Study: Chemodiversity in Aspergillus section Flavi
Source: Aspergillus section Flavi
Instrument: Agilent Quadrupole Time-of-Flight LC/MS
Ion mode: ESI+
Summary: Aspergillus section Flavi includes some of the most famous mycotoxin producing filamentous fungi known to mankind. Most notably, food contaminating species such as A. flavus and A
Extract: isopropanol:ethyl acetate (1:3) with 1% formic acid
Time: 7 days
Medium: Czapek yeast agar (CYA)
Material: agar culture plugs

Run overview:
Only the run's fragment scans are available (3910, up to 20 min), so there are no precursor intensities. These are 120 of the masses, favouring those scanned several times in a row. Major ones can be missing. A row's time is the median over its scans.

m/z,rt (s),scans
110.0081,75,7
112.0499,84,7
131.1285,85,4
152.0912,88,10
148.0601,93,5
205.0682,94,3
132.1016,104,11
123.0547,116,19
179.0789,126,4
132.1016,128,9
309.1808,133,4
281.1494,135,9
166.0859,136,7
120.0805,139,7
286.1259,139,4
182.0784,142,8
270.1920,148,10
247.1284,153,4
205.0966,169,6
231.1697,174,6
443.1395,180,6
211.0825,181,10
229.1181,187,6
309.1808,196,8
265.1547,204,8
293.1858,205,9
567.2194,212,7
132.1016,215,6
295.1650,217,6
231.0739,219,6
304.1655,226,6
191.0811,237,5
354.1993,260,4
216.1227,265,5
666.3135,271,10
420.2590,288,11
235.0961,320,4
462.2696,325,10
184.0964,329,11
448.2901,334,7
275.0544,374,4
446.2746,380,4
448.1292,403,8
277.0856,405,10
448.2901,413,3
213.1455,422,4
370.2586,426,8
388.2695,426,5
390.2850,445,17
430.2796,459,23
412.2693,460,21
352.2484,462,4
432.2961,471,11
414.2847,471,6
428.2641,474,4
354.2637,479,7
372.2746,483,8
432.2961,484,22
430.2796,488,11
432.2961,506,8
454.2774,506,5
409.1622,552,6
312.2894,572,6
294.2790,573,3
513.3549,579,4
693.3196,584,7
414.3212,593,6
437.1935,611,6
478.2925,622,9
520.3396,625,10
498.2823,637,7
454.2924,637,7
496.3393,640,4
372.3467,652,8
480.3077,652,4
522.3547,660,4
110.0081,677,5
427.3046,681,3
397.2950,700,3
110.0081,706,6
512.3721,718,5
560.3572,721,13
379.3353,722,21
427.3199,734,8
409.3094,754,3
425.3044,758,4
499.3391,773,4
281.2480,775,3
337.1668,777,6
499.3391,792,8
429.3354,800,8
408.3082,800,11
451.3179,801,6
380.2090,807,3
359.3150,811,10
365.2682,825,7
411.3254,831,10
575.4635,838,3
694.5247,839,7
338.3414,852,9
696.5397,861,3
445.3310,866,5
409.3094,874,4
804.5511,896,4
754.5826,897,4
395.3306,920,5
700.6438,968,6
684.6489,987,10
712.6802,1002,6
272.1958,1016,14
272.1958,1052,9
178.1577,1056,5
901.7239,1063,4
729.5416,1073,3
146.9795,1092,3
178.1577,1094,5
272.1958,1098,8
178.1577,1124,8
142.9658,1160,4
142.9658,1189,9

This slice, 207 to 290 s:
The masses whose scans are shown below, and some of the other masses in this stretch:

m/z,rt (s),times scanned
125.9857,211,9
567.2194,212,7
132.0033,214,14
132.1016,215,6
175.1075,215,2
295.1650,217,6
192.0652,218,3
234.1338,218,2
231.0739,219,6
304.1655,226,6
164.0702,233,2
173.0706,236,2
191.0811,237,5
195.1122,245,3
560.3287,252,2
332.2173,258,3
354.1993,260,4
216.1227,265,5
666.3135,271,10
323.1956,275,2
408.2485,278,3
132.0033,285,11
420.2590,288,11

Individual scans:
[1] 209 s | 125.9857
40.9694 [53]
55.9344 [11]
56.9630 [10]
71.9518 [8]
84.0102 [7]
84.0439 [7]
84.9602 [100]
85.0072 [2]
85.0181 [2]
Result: Reads as inorganic or metal-containing ion.

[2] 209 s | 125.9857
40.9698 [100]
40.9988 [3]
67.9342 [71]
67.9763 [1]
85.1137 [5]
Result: Reads as inorganic or metal-containing ion.

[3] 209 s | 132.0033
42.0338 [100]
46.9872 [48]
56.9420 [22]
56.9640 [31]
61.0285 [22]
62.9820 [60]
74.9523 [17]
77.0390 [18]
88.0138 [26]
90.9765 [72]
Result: Reads as inorganic or metal-containing ion.

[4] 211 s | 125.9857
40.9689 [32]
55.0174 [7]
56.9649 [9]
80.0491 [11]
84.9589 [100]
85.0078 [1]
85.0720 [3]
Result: Reads as inorganic or metal-containing ion.

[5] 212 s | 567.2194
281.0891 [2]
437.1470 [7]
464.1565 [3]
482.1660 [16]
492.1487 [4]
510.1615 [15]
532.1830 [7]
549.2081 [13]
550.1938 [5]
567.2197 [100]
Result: Ranked ion formulas (unconfirmed): C30H32N4NaO6+ 0.15. Losses from the precursor: NH3 to 550.1938, H2O to 549.2081, H2O + NH3 to 532.1830.

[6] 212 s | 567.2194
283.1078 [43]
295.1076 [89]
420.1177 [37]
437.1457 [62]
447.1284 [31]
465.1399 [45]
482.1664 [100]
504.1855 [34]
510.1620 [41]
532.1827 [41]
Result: Losses from the precursor: H2O + NH3 to 532.1827.

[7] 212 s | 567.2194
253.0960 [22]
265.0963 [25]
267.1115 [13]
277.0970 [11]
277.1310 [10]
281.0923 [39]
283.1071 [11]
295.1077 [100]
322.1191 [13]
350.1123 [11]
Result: Tentative composition C27H31N6O8+.
Peak assignments:
- 253.0960 C15H13N2O2+
- 265.0963 C16H13N2O2+
- 267.1115 C16H15N2O2+
- 277.0970 C17H13N2O2+
- 281.0923 C16H13N2O3+
- 283.1071 C16H15N2O3+
- 295.1077 C17H15N2O3+
- 350.1123 C19H16N3O4+

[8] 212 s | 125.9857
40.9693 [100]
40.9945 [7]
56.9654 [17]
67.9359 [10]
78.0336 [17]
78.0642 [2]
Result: Reads as inorganic or metal-containing ion.

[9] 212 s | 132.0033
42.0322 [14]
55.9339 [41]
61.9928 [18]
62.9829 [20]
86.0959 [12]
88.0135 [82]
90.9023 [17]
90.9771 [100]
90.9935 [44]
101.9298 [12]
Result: Probably not a sample metabolite as such: salt cluster ion, C3H4NO2Na2+. A better scan would help confirm this.

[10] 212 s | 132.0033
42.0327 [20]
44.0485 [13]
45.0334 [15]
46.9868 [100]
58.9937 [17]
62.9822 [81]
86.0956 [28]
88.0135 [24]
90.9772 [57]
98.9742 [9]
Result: Reads as inorganic or metal-containing ion.

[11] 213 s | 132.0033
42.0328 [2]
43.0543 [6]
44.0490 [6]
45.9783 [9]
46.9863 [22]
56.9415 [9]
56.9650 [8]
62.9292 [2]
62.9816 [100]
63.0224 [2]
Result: Reads as inorganic or metal-containing ion.

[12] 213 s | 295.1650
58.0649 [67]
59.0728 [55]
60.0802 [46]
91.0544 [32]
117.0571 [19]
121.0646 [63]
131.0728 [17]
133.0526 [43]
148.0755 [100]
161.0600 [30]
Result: Composition C15H23N2O4+; not identified further. A better scan would help confirm this.
Peak assignments:
- 58.0649 C3H8N+
- 60.0802 C3H10N+
- 91.0544 C7H7+
- 117.0571 C8H7N+•
- 121.0646 C8H9O+
- 131.0728 C9H9N+•
- 133.0526 C8H7NO+•
- 148.0755 C9H10NO+
- 161.0600 C10H9O2+

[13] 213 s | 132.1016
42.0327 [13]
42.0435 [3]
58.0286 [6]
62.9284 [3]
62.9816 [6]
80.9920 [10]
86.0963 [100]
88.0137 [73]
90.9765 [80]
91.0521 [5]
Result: C6H14NO2+; most likely C6H13NO2 as [M+H]+. No structure assigned. Much of the strong signal is not assigned to this ion.

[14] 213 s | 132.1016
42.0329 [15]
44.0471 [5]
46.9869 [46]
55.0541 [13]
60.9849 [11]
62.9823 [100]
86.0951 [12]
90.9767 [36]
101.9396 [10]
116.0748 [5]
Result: Composition C6H14NO2+; not identified further. A better scan would help confirm this. Much of the strong signal is not assigned to this ion.

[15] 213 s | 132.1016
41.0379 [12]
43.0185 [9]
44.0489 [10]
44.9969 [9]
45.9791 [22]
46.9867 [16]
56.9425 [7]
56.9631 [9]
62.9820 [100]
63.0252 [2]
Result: C6H14NO2+; most likely C6H13NO2 as [M+H]+. No structure assigned. Much of the strong signal is not assigned to this ion.

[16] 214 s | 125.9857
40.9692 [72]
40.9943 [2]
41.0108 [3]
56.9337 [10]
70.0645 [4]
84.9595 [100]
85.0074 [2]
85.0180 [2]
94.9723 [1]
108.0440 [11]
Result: Reads as inorganic or metal-containing ion.

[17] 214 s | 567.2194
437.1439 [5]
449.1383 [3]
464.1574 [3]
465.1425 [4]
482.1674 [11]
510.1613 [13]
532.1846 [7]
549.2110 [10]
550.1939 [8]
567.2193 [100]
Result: Ranked ion formulas (unconfirmed): C30H32N4NaO6+ 0.23. Losses from the precursor: NH3 to 550.1939.

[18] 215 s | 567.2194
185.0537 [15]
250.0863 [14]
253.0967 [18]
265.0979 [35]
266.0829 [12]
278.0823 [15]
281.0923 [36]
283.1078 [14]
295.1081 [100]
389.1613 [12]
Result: Tentative composition C27H31N6O8+.
Peak assignments:
- 185.0537 C5H7N5O3+•
- 250.0863 C16H12NO2+
- 253.0967 C15H13N2O2+
- 266.0829 C19H10N2+•
- 281.0923 C16H13N2O3+
- 283.1078 C16H15N2O3+
- 295.1081 C17H15N2O3+

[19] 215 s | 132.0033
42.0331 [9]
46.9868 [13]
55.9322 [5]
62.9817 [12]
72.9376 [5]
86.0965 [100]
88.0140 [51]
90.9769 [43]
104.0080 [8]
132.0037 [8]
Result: Probably not a sample metabolite as such: salt cluster ion, C3H4NO2Na2+. A better scan would help confirm this.

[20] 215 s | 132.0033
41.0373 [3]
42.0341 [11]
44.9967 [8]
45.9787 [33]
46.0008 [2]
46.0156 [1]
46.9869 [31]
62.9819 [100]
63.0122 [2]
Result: Reads as inorganic or metal-containing ion.

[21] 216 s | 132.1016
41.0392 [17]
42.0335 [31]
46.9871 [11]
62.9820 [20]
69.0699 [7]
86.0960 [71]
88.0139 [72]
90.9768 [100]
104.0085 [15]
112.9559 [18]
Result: Composition C6H14NO2+; not identified further. Possibly formed in the source. Much of the strong signal is not assigned to this ion.

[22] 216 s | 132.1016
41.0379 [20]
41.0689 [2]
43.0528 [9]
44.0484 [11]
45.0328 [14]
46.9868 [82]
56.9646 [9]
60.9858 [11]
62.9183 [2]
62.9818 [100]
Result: Composition C6H14NO2+; not identified further. Possibly formed in the source. Much of the strong signal is not assigned to this ion.

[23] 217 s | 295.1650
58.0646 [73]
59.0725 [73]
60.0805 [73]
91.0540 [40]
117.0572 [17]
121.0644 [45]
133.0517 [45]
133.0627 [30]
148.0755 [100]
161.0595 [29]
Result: Composition C15H23N2O4+; not identified further. A better scan would help confirm this.
Peak assignments:
- 58.0646 C3H8N+
- 60.0805 C3H10N+
- 91.0540 C7H7+
- 117.0572 C8H7N+•
- 121.0644 C8H9O+
- 133.0517 C8H7NO+•
- 148.0755 C9H10NO+
- 161.0595 C10H9O2+

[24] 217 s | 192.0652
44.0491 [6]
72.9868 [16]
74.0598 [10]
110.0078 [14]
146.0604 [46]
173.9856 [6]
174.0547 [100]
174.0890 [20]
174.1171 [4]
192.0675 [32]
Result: [M+H]+ of C10H9NO3, probably (2-oxo-2,3-dihydro-1H-indol-3-yl)acetic acid, O=C(O)CC1C(O)=Nc2ccccc21. A better scan would help confirm this.
Chance of each structure for C10H9NO3 [M+H]+:
- (2-oxo-2,3-dihydro-1H-indol-3-yl)acetic acid, O=C(O)CC1C(O)=Nc2ccccc21: 73%
- 4-hydroxy-1,2-dihydroquinoline-2-carboxylic acid, O=C(O)C1C=C(O)c2ccccc2N1: 3%
- none of these: 24%
Peak assignments:
- 44.0491 C2H6N+
- 146.0604 C9H8NO+ loss of CH2O2
- 174.0547 C10H8NO2+ loss of H2O

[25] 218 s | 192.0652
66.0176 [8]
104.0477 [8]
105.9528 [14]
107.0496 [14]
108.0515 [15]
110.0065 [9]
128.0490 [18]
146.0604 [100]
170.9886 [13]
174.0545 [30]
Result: [M+H]+ of C10H9NO3; best candidate, uncertain: (2-oxo-2,3-dihydro-1H-indol-3-yl)acetic acid, O=C(O)CC1C(O)=Nc2ccccc21. A better scan would help confirm this.
Chance of each structure for C10H9NO3 [M+H]+:
- (2-oxo-2,3-dihydro-1H-indol-3-yl)acetic acid, O=C(O)CC1C(O)=Nc2ccccc21: 69%
- none of these: 31%
Peak assignments:
- 107.0496 C7H7O+ loss of C3H3NO2
- 128.0490 C9H6N+ loss of CH2O2 + H2O
- 146.0604 C9H8NO+ loss of CH2O2
- 174.0545 C10H8NO2+ loss of H2O

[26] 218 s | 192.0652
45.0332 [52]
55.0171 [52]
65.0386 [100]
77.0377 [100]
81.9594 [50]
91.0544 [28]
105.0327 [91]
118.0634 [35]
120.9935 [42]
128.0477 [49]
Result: C10H10NO3+; most likely C10H9NO3 as [M+H]+. No structure assigned.
Peak assignments:
- 45.0332 C2H5O+
- 55.0171 C3H3O+
- 65.0386 C5H5+
- 77.0377 C6H5+
- 91.0544 C7H7+
- 105.0327 C7H5O+ loss of C3H5NO2

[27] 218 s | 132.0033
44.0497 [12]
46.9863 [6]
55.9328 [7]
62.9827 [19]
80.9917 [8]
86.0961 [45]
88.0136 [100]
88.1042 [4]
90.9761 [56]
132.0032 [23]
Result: Probably not a sample metabolite as such: salt cluster ion, C3H4NO2Na2+. A better scan would help confirm this.

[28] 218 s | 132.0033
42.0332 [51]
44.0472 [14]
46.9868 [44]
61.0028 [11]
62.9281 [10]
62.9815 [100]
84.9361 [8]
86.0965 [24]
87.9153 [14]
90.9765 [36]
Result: Reads as inorganic or metal-containing ion.

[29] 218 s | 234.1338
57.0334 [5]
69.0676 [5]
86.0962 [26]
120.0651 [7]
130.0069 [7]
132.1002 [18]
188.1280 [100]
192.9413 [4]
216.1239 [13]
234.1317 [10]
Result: C10H20NO5+; most likely C10H19NO5 as [M+H]+. No structure assigned. Likely class: Carboxylic acids and derivatives.
Chance of each structure for C10H19NO5 [M+H]+:
- CCC(C)C(NC(=O)C(O)C(C)O)C(=O)O (in silico): 15%
- none of these: 85%
Peak assignments:
- 57.0334 C3H5O+
- 86.0962 C5H12N+
- 120.0651 C4H10NO3+
- 188.1280 C9H18NO3+ loss of CH2O2
- 234.1317 precursor

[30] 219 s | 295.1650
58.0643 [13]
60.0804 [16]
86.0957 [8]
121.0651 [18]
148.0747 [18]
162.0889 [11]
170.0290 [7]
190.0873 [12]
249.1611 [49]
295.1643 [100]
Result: C15H23N2O4+; most likely C15H22N2O4 as [M+H]+. No structure assigned. Likely class: Carboxylic acids and derivatives. A better scan would help confirm this.
Chance of each structure for C15H22N2O4 [M+H]+:
- CC(NC(=O)CCC(N)C(=O)O)C(O)Cc1ccccc1 (in silico): 19%
- none of these: 81%
Peak assignments:
- 58.0643 C3H8N+
- 60.0804 C3H10N+
- 86.0957 C5H12N+
- 121.0651 C8H9O+
- 148.0747 C9H10NO+
- 295.1643 precursor

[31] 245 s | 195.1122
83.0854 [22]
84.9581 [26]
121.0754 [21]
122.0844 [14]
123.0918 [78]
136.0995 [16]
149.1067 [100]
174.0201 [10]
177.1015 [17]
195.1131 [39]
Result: C10H15N2O2+; most likely C10H14N2O2 as [M+H]+. No structure assigned.
Peak assignments:
- 83.0854 C6H11+
- 121.0754 C7H9N2+ loss of C3H6O2
- 122.0844 C7H10N2+•
- 123.0918 C7H11N2+ loss of C3H4O2
- 136.0995 C8H12N2+•
- 149.1067 C9H13N2+ loss of CH2O2
- 177.1015 C10H13N2O+ loss of H2O
- 195.1131 precursor

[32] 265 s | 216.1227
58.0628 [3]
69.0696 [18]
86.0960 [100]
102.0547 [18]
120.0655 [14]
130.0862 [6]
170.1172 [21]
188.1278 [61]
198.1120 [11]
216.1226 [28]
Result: Composition C10H18NO4+; not identified further.
Chance of each structure:
- CCC(C)C1NC(=O)C(C(C)O)OC1=O as [M+H]+: 9%
- CCC(C)C(NC(=O)C(O)C(C)O)C(=O)O as [M+H-H2O]+ (in silico): 9%
- none of these: 82%
Peak assignments:
- 69.0696 C5H9+
- 86.0960 C5H12N+
- 102.0547 C4H8NO2+
- 120.0655 C4H10NO3+ loss of C6H8O
- 130.0862 C6H12NO2+ loss of C4H6O2
- 170.1172 C9H16NO2+ loss of CH2O2
- 188.1278 C9H18NO3+ loss of CO
- 198.1120 C10H16NO3+ loss of H2O
- 216.1226 precursor

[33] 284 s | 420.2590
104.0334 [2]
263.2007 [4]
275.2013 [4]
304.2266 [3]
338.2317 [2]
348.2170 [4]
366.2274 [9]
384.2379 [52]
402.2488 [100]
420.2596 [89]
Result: C20H38NO8+; most likely C20H37NO8 as [M+H]+. No structure assigned. A better scan would help confirm this.
Peak assignments:
- 263.2007 C17H27O2+
- 366.2274 C20H32NO5+ loss of 3 H2O
- 384.2379 C20H34NO6+ loss of 2 H2O
- 402.2488 C20H36NO7+ loss of H2O
- 420.2596 precursor

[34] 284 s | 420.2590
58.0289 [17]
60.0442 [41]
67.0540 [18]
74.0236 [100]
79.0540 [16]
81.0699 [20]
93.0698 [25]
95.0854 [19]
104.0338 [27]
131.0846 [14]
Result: Tentative composition C20H38NO8+.
Peak assignments:
- 58.0289 C2H4NO+
- 60.0442 C2H6NO+
- 67.0540 C5H7+
- 74.0236 C2H4NO2+
- 79.0540 C6H7+
- 81.0699 C6H9+
- 93.0698 C7H9+
- 95.0854 C7H11+
- 104.0338 C3H6NO3+
- 131.0846 C10H11+

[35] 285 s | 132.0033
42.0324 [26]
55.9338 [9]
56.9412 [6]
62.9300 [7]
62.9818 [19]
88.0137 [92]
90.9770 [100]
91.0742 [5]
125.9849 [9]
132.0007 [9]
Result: Reads as inorganic or metal-containing ion. A better scan would help confirm this.

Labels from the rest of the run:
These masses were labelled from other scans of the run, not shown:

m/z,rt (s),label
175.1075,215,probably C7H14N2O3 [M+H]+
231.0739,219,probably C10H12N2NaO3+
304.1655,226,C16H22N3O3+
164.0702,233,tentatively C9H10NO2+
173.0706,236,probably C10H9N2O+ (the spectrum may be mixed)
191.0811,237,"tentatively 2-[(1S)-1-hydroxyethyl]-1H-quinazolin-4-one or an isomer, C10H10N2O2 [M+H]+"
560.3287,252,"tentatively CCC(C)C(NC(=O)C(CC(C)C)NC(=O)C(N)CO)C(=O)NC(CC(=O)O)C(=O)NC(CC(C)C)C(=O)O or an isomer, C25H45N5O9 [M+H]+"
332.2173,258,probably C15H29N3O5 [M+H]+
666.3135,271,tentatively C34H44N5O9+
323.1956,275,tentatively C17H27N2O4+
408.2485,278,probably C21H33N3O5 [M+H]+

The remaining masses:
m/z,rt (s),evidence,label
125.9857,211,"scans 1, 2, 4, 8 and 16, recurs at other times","probably an inorganic or metal-containing ion (perhaps background, or a peak's tail)"
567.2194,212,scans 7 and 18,tentatively C27H31N6O8+
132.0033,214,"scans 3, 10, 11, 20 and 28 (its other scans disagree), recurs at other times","probably an inorganic or metal-containing ion (perhaps background, or a peak's tail)"
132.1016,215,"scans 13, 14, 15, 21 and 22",probably C6H13NO2 [M+H]+ (the spectrum may be mixed)
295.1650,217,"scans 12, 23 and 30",probably C15H22N2O4 [M+H]+
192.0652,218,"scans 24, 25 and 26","likely (2-oxo-2,3-dihydro-1H-indol-3-yl)acetic acid, C10H9NO3 [M+H]+"
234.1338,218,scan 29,probably C10H19NO5 [M+H]+
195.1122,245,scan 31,probably C10H14N2O2 [M+H]+
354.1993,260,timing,probably [M+Na]+ of the molecule that gives 332.2173 (C15H29N3O5)
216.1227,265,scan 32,C10H18NO4+
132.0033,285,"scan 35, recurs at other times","probably an inorganic or metal-containing ion (perhaps background, or a peak's tail)"
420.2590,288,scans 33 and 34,probably C20H37NO8 [M+H]+

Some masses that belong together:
- At 258 s, 2 masses probably come from one molecule, C15H29N3O5: 332.2173 [M+H]+ and 354.1993 [M+Na]+.